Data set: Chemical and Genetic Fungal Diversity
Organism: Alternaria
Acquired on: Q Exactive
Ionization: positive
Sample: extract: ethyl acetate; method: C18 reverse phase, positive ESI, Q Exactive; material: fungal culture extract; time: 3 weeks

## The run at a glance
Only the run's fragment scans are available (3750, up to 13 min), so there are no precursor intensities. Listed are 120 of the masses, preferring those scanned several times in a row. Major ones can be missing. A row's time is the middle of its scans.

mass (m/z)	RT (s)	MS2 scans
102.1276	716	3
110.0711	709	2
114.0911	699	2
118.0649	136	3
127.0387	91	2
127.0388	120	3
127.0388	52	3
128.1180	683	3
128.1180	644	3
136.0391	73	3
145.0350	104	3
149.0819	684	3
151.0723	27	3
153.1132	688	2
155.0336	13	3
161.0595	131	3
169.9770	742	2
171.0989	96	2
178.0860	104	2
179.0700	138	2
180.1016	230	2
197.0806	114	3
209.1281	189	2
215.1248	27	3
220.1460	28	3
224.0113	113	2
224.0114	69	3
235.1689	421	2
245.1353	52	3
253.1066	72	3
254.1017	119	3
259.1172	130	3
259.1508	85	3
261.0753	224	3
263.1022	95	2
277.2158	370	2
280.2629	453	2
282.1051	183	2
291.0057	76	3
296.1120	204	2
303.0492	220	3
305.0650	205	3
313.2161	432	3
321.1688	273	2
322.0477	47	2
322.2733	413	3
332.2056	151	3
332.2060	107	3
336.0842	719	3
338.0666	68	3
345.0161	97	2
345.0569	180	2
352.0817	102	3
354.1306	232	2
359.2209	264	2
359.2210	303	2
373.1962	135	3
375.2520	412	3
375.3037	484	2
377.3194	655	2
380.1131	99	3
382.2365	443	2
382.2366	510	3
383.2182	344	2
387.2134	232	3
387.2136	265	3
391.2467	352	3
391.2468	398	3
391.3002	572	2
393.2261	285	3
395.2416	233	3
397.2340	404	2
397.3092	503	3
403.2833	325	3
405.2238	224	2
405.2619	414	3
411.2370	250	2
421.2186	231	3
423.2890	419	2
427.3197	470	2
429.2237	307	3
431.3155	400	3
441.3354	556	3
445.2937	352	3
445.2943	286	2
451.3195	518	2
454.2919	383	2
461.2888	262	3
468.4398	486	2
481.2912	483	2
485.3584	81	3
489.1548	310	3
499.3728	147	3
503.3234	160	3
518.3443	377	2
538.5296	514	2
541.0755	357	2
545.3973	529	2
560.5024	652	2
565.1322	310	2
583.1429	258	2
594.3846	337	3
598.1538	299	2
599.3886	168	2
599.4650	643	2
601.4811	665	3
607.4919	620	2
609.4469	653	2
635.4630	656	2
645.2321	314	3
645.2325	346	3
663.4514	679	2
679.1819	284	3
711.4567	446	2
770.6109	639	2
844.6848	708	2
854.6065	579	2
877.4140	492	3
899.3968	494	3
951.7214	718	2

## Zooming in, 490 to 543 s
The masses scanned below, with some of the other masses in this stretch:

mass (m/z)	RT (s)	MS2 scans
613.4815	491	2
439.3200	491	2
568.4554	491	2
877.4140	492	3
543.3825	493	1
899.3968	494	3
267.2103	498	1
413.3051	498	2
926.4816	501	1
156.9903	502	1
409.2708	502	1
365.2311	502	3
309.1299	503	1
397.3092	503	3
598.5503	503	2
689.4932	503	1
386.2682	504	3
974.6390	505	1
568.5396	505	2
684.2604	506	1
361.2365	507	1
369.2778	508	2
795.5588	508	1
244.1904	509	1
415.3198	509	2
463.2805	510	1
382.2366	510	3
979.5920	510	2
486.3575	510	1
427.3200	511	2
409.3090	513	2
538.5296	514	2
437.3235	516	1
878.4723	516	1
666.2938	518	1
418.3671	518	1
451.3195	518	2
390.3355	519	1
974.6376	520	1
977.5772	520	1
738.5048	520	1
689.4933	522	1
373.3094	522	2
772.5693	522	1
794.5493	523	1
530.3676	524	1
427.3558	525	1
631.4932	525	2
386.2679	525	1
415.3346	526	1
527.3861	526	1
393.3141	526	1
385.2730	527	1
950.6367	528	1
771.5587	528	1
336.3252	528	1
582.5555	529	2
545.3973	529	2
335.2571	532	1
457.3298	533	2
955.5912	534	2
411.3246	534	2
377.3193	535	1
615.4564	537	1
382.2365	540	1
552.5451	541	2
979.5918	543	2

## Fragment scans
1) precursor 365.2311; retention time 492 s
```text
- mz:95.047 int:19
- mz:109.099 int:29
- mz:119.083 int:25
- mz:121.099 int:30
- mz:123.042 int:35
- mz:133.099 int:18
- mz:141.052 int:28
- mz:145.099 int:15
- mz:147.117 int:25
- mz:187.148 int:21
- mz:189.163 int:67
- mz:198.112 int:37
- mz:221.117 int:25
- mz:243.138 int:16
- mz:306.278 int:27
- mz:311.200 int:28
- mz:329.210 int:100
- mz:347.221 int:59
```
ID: Ion formula C21H33O5+; adduct and structure open. A better scan would help confirm this.

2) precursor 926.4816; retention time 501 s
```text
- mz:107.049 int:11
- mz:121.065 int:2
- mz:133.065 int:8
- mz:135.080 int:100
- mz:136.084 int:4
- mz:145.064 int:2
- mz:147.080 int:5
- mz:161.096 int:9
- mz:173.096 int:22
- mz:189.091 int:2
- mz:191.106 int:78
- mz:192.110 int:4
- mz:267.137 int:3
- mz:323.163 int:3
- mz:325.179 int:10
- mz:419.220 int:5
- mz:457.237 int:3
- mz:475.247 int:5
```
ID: Tentatively CC(C)(c1ccc(OCC(O)COc2ccc(C(C)(C)c3ccc(OCC4CO4)cc3)cc2)cc1)c1ccc(OCC(O)COc2ccc(C(C)(C)c3ccc(OCC4CO4)cc3)cc2)cc1 (C57H64O10, [M+NH4]+). Likely class: Benzene and substituted derivatives.
Fragment ions:
- 475.247 = C30H35O5+
- 419.220 = C27H31O4+
- 325.179 = C21H25O3+
- 191.106 = C12H15O2+
- 173.096 = C12H13O+
- 161.096 = C11H13O+
- 147.080 = C10H11O+
- 135.080 = C9H11O+
- 133.065 = C9H9O+
- 107.049 = C7H7O+
Possible structures for C57H64O10 [M+NH4]+ (probability):
- CC(C)(c1ccc(OCC(O)COc2ccc(C(C)(C)c3ccc(OCC4CO4)cc3)cc2)cc1)c1ccc(OCC(O)COc2ccc(C(C)(C)c3ccc(OCC4CO4)cc3)cc2)cc1, p=65%
- something else, p=35%

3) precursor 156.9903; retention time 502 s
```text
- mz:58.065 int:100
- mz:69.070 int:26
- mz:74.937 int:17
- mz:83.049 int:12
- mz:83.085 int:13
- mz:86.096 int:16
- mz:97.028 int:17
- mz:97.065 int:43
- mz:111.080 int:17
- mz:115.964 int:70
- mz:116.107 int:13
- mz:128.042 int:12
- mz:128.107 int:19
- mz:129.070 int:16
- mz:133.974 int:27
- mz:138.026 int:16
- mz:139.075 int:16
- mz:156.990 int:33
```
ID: No confident match or formula.

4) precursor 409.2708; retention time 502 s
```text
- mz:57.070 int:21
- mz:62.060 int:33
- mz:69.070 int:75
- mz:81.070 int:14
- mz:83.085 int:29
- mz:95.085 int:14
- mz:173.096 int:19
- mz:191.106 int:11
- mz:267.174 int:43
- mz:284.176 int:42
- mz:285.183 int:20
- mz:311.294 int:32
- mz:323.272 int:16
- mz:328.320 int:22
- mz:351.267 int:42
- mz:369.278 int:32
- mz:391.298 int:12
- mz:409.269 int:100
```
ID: Losses from the precursor: H3PO4 to 311.294. Small ions: 95.085 C7H11+, 83.085 C6H11+, 81.070 C6H9+, 69.070 C5H9+, 62.060 C2H8NO+, 57.070 C4H9+.

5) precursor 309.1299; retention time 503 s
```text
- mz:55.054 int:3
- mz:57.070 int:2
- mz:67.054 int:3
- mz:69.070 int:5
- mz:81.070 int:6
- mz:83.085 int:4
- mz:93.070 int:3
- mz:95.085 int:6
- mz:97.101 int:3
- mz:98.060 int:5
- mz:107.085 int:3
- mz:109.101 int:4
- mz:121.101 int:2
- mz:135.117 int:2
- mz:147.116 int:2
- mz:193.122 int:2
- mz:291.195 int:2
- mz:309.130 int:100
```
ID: C14H22NaO6+; most likely C14H22O6 as [M+Na]+. No structure assigned.
Fragment ions:
- 309.130 = C14H22NaO6+ precursor
- 193.122 = C12H17O2+ (C2H5NaO4 lost)
- 147.116 = C11H15+ (C3H7NaO6 lost)
- 135.117 = C10H15+ (C4H7NaO6 lost)
- 109.101 = C8H13+
- 107.085 = C8H11+
- 97.101 = C7H13+
- 95.085 = C7H11+
- 93.070 = C7H9+
- 83.085 = C6H11+
- 81.070 = C6H9+
- 69.070 = C5H9+
- 67.054 = C5H7+
- 57.070 = C4H9+
- 55.054 = C4H7+

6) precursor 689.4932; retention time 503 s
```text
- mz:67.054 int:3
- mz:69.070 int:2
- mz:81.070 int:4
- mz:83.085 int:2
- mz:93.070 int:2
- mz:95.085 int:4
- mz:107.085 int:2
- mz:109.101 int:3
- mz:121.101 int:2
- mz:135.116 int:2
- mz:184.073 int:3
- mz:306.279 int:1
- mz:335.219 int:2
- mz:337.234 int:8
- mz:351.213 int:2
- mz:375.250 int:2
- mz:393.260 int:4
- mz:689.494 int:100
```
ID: Small ions: 135.116 C10H15+, 109.101 C8H13+, 107.085 C8H11+, 95.085 C7H11+, 93.070 C7H9+, 83.085 C6H11+, 81.070 C6H9+, 69.070 C5H9+, 67.054 C5H7+. Tentative formulas, best first: C39H70NaO8+, score 0.12.

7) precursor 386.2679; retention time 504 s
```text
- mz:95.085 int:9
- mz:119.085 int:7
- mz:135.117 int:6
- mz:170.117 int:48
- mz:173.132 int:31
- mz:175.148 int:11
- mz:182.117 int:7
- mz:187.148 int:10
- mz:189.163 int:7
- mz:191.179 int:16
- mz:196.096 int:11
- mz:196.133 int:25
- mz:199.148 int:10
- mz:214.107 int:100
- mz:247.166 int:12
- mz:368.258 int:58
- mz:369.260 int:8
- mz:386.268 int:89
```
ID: C24H36NO3+; most likely C24H35NO3 as [M+H]+. No structure assigned.
Fragment ions:
- 386.268 = C24H36NO3+ precursor
- 368.258 = C24H34NO2+ (H2O lost)
- 199.148 = C15H19+ (C9H17NO3 lost)
- 196.133 = C11H18NO2+ (C13H18O lost)
- 196.096 = C10H14NO3+ (C14H22 lost)
- 191.179 = C14H23+ (C10H13NO3 lost)
- 189.163 = C14H21+ (C10H15NO3 lost)
- 187.148 = C14H19+ (C10H17NO3 lost)
- 182.117 = C10H16NO2+
- 175.148 = C13H19+
- 173.132 = C13H17+
- 170.117 = C9H16NO2+
- 135.117 = C10H15+
- 119.085 = C9H11+
- 95.085 = C7H11+

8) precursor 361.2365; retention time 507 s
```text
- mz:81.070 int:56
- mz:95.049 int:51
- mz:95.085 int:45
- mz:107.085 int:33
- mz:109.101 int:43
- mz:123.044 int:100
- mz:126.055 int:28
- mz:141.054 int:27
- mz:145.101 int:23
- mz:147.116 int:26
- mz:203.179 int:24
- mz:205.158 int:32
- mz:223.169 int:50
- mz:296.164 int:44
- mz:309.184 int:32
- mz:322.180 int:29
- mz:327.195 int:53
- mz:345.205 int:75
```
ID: C22H33O4+; most likely C22H32O4 as [M+H]+. No structure assigned.
Fragment ions:
- 345.205 = C21H29O4+ (CH4 lost)
- 327.195 = C21H27O3+
- 309.184 = C21H25O2+
- 223.169 = C14H23O2+ (C8H10O2 lost)
- 205.158 = C14H21O+ (C8H12O3 lost)
- 203.179 = C15H23+ (C7H10O4 lost)
- 147.116 = C11H15+
- 145.101 = C11H13+
- 141.054 = C7H9O3+
- 123.044 = C7H7O2+
- 109.101 = C8H13+
- 107.085 = C8H11+
- 95.085 = C7H11+
- 95.049 = C6H7O+
- 81.070 = C6H9+

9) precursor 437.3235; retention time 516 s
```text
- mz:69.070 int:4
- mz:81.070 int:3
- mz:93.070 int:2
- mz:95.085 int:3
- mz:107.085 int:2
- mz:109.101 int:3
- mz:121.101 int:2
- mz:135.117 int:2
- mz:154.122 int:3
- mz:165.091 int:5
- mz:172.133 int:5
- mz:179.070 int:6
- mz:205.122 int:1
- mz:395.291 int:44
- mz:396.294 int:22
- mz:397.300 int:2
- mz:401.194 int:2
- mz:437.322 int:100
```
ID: Tentative composition C24H46NaO5+. A better scan would help confirm this.

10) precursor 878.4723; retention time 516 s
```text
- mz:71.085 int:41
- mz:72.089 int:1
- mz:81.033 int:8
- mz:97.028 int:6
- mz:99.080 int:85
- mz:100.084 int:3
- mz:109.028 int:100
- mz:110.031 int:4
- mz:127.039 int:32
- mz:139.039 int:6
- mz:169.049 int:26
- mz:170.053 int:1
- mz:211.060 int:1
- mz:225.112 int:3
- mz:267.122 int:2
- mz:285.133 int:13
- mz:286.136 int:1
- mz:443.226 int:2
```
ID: C42H72NO18+; most likely C42H68O18 as [M+NH4]+. No structure assigned.
Fragment ions:
- 285.133 = C14H21O6+
- 169.049 = C8H9O4+
- 139.039 = C7H7O3+
- 127.039 = C6H7O3+
- 109.028 = C6H5O2+
- 99.080 = C6H11O+
- 97.028 = C5H5O2+
- 81.033 = C5H5O+
- 71.085 = C5H11+

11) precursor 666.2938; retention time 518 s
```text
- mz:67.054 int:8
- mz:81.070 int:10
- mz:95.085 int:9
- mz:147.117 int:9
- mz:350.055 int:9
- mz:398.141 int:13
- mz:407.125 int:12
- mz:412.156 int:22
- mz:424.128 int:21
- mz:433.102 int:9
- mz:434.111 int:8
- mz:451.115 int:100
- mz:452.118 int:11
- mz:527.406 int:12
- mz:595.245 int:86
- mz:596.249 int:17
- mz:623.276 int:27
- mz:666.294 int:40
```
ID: Small ions: 147.117 C11H15+, 95.085 C7H11+, 81.070 C6H9+, 67.054 C5H7+.

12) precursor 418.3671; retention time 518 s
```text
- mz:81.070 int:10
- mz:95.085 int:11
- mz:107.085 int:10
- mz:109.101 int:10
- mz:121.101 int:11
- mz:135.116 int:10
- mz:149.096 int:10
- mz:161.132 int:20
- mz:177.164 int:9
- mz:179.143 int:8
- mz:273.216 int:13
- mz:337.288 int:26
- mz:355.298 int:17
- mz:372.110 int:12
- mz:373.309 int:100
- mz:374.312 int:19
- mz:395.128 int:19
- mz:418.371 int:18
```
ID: C27H48NO2+; most likely C27H44O2 as [M+NH4]+. No structure assigned.
Fragment ions:
- 418.371 = C27H48NO2+ precursor
- 373.309 = C25H41O2+ (C2H7N lost)
- 355.298 = C25H39O+
- 337.288 = C25H37+
- 179.143 = C12H19O+
- 177.164 = C13H21+
- 161.132 = C12H17+
- 149.096 = C10H13O+
- 135.116 = C10H15+
- 109.101 = C8H13+
- 107.085 = C8H11+
- 95.085 = C7H11+
- 81.070 = C6H9+

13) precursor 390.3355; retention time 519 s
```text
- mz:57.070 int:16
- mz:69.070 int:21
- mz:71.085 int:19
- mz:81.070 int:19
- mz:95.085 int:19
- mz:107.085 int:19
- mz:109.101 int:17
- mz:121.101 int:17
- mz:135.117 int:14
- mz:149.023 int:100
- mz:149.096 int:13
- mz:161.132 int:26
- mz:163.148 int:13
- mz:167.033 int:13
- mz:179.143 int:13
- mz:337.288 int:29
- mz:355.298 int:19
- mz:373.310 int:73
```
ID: C25H44NO2+; most likely C25H40O2 as [M+NH4]+. No structure assigned.
Fragment ions:
- 373.310 = C25H41O2+ (NH3 lost)
- 355.298 = C25H39O+ (H2O + NH3 lost)
- 337.288 = C25H37+ (2 H2O + NH3 lost)
- 179.143 = C12H19O+
- 163.148 = C12H19+
- 161.132 = C12H17+
- 149.096 = C10H13O+
- 135.117 = C10H15+
- 109.101 = C8H13+
- 107.085 = C8H11+
- 95.085 = C7H11+
- 81.070 = C6H9+
- 71.085 = C5H11+
- 69.070 = C5H9+
- 57.070 = C4H9+

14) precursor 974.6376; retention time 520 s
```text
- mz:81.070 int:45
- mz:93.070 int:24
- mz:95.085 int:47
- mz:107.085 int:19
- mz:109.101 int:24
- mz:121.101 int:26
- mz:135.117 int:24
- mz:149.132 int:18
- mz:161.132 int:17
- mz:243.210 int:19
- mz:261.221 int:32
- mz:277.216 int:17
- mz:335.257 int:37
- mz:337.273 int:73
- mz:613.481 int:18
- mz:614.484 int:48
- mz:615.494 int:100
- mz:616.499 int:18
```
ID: Small ions: 161.132 C12H17+, 149.132 C11H17+, 135.117 C10H15+, 109.101 C8H13+, 107.085 C8H11+, 95.085 C7H11+, 93.070 C7H9+, 81.070 C6H9+.

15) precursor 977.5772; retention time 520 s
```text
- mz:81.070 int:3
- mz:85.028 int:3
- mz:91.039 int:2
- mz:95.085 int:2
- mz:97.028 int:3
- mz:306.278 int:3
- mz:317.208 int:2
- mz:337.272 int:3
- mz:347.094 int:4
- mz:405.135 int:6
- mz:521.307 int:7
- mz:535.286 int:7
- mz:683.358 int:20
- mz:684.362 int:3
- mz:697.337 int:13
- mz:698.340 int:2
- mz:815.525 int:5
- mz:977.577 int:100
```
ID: Losses from the precursor: C6H10O5 to 815.525. Small ions: 97.028 C5H5O2+, 95.085 C7H11+, 91.039 C3H7O3+, 85.028 C4H5O2+, 81.070 C6H9+.

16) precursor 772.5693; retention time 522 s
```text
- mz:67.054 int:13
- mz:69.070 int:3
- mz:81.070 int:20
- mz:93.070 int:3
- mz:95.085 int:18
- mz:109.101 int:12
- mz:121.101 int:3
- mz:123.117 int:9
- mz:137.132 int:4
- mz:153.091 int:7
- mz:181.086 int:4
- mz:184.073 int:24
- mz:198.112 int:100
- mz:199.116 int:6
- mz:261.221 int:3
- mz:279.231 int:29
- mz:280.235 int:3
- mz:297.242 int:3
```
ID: Small ions: 123.117 C9H15+, 109.101 C8H13+, 95.085 C7H11+, 81.070 C6H9+, 67.054 C5H7+.

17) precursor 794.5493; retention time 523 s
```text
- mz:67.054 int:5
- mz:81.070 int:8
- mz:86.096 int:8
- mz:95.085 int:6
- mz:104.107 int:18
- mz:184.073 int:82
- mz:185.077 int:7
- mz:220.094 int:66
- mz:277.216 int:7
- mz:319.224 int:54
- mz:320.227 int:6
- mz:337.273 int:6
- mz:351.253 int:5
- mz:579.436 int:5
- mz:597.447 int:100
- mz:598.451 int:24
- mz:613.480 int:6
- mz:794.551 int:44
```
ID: Small ions: 104.107 C5H14NO+, 95.085 C7H11+, 86.096 C5H12N+, 81.070 C6H9+.

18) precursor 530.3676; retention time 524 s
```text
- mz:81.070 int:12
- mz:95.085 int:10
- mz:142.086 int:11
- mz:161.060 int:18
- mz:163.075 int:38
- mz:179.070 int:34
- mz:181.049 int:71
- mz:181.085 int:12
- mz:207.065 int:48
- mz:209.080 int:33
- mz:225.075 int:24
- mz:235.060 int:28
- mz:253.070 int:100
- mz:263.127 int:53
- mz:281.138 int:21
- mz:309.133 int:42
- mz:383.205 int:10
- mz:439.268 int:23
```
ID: C28H52NO8+; most likely C28H48O8 as [M+NH4]+. No structure assigned.
Fragment ions:
- 281.138 = C15H21O5+
- 263.127 = C15H19O4+
- 253.070 = C12H13O6+
- 235.060 = C12H11O5+
- 225.075 = C11H13O5+
- 209.080 = C11H13O4+
- 207.065 = C11H11O4+
- 181.085 = C10H13O3+
- 181.049 = C9H9O4+
- 179.070 = C10H11O3+
- 163.075 = C10H11O2+
- 161.060 = C10H9O2+
- 95.085 = C7H11+
- 81.070 = C6H9+

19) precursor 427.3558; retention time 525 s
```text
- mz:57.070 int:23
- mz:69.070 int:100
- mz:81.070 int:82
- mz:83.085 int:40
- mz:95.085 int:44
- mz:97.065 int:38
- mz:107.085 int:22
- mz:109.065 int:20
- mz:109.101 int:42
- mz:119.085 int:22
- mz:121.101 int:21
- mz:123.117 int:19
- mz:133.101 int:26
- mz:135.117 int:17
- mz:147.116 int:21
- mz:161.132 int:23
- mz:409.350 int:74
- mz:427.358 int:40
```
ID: C29H47O2+; most likely C29H46O2 as [M+H]+. No structure assigned. Likely class: Steroids and steroid derivatives.
Fragment ions:
- 427.358 = C29H47O2+ precursor
- 161.132 = C12H17+
- 147.116 = C11H15+
- 135.117 = C10H15+
- 133.101 = C10H13+
- 123.117 = C9H15+
- 119.085 = C9H11+
- 109.101 = C8H13+
- 109.065 = C7H9O+
- 107.085 = C8H11+
- 97.065 = C6H9O+
- 95.085 = C7H11+
- 83.085 = C6H11+
- 81.070 = C6H9+
- 69.070 = C5H9+
- 57.070 = C4H9+

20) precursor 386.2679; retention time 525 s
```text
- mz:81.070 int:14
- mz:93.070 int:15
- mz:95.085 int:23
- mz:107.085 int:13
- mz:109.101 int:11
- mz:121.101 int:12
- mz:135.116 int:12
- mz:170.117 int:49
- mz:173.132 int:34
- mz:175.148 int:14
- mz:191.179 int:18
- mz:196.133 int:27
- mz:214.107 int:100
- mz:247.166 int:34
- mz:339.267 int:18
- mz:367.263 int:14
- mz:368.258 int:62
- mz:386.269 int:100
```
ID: C24H36NO3+; most likely C24H35NO3 as [M+H]+. No structure assigned.
Fragment ions:
- 386.269 = C24H36NO3+ precursor
- 368.258 = C24H34NO2+ (H2O lost)
- 196.133 = C11H18NO2+ (C13H18O lost)
- 191.179 = C14H23+ (C10H13NO3 lost)
- 175.148 = C13H19+
- 173.132 = C13H17+
- 170.117 = C9H16NO2+
- 135.116 = C10H15+
- 109.101 = C8H13+
- 107.085 = C8H11+
- 95.085 = C7H11+
- 93.070 = C7H9+
- 81.070 = C6H9+

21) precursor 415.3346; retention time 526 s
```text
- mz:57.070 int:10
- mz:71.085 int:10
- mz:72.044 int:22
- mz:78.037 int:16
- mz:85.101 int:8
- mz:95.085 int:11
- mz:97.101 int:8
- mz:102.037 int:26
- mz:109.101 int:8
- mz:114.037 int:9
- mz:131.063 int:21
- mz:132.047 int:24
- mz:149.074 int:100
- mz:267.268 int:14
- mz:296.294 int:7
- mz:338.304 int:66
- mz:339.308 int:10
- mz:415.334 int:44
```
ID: Tentative composition C23H47N2O2S+.
Fragment ions:
- 415.334 = C23H47N2O2S+ precursor
- 338.304 = C21H40NO2+ (C2H7NS lost)
- 296.294 = C19H38NO+ (C4H9NOS lost)
- 267.268 = C18H35O+ (C5H12N2OS lost)
- 149.074 = C5H13N2OS+
- 132.047 = C5H10NOS+
- 131.063 = C5H11N2S+
- 114.037 = C5H8NS+
- 109.101 = C8H13+
- 102.037 = C4H8NS+
- 97.101 = C7H13+
- 95.085 = C7H11+
- 85.101 = C6H13+
- 78.037 = C2H8NS+
- 72.044 = C3H6NO+
- 71.085 = C5H11+
- 57.070 = C4H9+
Possible structures for C23H46N2O2S [M+H]+ (probability):
- CCCCCCCCCCCCCCCCCC(=O)NCCC(=O)NCCS (in silico), p=13%
- something else, p=87%

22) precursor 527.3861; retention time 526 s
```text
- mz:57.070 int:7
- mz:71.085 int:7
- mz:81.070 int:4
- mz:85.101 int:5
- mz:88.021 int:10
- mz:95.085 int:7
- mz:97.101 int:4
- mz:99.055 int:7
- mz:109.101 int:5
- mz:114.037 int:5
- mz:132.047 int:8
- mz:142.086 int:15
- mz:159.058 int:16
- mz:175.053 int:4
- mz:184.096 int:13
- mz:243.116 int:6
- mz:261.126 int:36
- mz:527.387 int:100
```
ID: Tentative composition C29H55N2O4S+.
Fragment ions:
- 527.387 = C29H55N2O4S+ precursor
- 184.096 = C9H14NO3+
- 159.058 = C6H11N2OS+
- 142.086 = C7H12NO2+
- 132.047 = C5H10NOS+
- 114.037 = C5H8NS+
- 109.101 = C8H13+
- 99.055 = C4H7N2O+
- 97.101 = C7H13+
- 95.085 = C7H11+
- 88.021 = C3H6NS+
- 85.101 = C6H13+
- 81.070 = C6H9+
- 71.085 = C5H11+
- 57.070 = C4H9+

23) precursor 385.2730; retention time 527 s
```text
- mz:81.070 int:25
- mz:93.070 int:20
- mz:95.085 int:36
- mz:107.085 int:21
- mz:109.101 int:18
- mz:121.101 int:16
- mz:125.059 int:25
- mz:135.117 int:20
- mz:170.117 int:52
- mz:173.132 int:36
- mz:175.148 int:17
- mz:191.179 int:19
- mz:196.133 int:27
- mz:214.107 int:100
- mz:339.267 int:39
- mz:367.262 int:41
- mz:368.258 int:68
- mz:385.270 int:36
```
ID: Ion formula C25H37O3+; adduct and structure open.
Fragment ions:
- 385.270 = C25H37O3+ precursor
- 367.262 = C25H35O2+ (H2O lost)
- 339.267 = C24H35O+ (CH2O2 lost)
- 191.179 = C14H23+ (C11H14O3 lost)
- 175.148 = C13H19+
- 173.132 = C13H17+
- 135.117 = C10H15+
- 125.059 = C7H9O2+
- 109.101 = C8H13+
- 107.085 = C8H11+
- 95.085 = C7H11+
- 93.070 = C7H9+
- 81.070 = C6H9+

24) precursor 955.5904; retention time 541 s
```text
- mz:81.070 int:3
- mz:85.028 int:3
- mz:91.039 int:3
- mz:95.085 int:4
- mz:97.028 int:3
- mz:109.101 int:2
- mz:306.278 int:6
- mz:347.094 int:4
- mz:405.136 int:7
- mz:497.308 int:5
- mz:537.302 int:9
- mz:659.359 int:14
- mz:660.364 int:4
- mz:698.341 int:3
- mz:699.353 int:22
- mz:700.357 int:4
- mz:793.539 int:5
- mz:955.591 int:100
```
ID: Losses from the precursor: C6H10O5 to 793.539. Small ions: 109.101 C8H13+, 97.028 C5H5O2+, 95.085 C7H11+, 91.039 C3H7O3+, 85.028 C4H5O2+, 81.070 C6H9+.

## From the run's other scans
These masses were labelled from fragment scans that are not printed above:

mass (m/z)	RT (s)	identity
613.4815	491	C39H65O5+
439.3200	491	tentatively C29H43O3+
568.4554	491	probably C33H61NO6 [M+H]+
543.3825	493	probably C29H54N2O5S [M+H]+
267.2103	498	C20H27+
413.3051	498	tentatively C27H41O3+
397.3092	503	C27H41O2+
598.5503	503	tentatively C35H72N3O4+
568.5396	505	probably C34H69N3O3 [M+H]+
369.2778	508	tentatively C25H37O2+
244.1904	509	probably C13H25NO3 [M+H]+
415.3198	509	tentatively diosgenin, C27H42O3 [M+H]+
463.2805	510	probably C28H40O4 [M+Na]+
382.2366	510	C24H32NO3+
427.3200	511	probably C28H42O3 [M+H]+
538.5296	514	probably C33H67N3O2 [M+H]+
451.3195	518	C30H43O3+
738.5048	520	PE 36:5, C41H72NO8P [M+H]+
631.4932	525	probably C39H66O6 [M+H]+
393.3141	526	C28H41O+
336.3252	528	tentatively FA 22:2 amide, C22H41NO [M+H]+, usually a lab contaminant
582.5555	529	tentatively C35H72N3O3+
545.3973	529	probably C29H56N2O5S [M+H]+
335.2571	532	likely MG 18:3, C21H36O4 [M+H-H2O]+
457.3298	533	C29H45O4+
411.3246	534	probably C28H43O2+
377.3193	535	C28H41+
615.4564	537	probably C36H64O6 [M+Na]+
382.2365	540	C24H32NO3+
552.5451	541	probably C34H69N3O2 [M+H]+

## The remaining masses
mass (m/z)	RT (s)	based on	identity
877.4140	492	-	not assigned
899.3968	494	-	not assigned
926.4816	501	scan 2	tentatively CC(C)(c1ccc(OCC(O)COc2ccc(C(C)(C)c3ccc(OCC4CO4)cc3)cc2)cc1)c1ccc(OCC(O)COc2ccc(C(C)(C)c3ccc(OCC4CO4)cc3)cc2)cc1, C57H64O10 [M+NH4]+, usually a lab contaminant
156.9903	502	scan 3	not assigned
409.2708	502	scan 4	not assigned
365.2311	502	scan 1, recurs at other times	probably C21H33O5+ (perhaps background, or a peak's tail)
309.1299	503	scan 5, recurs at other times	probably C14H22O6 [M+Na]+ (perhaps background, or a peak's tail)
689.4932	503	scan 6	not assigned
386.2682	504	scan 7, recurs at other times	probably C24H35NO3 [M+H]+ (perhaps background, or a peak's tail)
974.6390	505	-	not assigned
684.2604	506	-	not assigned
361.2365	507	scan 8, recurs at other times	probably C22H32O4 [M+H]+ (perhaps background, or a peak's tail)
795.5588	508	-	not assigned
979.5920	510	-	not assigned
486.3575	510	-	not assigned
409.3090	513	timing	probably [M+H-H2O]+ of the molecule that gives 427.3200 (C28H42O3)
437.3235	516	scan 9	tentatively C24H46NaO5+
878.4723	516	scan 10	probably C42H68O18 [M+NH4]+
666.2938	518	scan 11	not assigned
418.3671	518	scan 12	probably C27H44O2 [M+NH4]+
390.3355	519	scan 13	probably C25H40O2 [M+NH4]+
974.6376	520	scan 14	not assigned
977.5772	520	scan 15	not assigned
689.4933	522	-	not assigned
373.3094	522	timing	probably [M+H]+ of the molecule that gives 390.3355 (C25H40O2)
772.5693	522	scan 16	not assigned
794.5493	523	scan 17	not assigned
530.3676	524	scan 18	probably C28H48O8 [M+NH4]+
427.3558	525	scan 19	probably C29H46O2 [M+H]+
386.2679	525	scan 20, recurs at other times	probably C24H35NO3 [M+H]+ (perhaps background, or a peak's tail)
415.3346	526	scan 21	tentatively C23H47N2O2S+
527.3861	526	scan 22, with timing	probably [M+H-H2O]+ of the molecule that gives 545.3973 (C29H56N2O5S)
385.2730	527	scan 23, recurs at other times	C25H37O3+ (perhaps background, or a peak's tail)
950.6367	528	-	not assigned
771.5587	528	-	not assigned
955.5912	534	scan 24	not assigned
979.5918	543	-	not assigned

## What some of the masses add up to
- At 511 s, 2 masses probably come from one molecule, C28H42O3: 427.3200 [M+H]+ and 409.3090 [M+H-H2O]+.
- At 519 s, 2 masses probably come from one molecule, C25H40O2: 390.3355 [M+NH4]+ and 373.3094 [M+H]+.
- At 529 s, 2 masses probably come from one molecule, C29H56N2O5S: 545.3973 [M+H]+ and 527.3861 [M+H-H2O]+.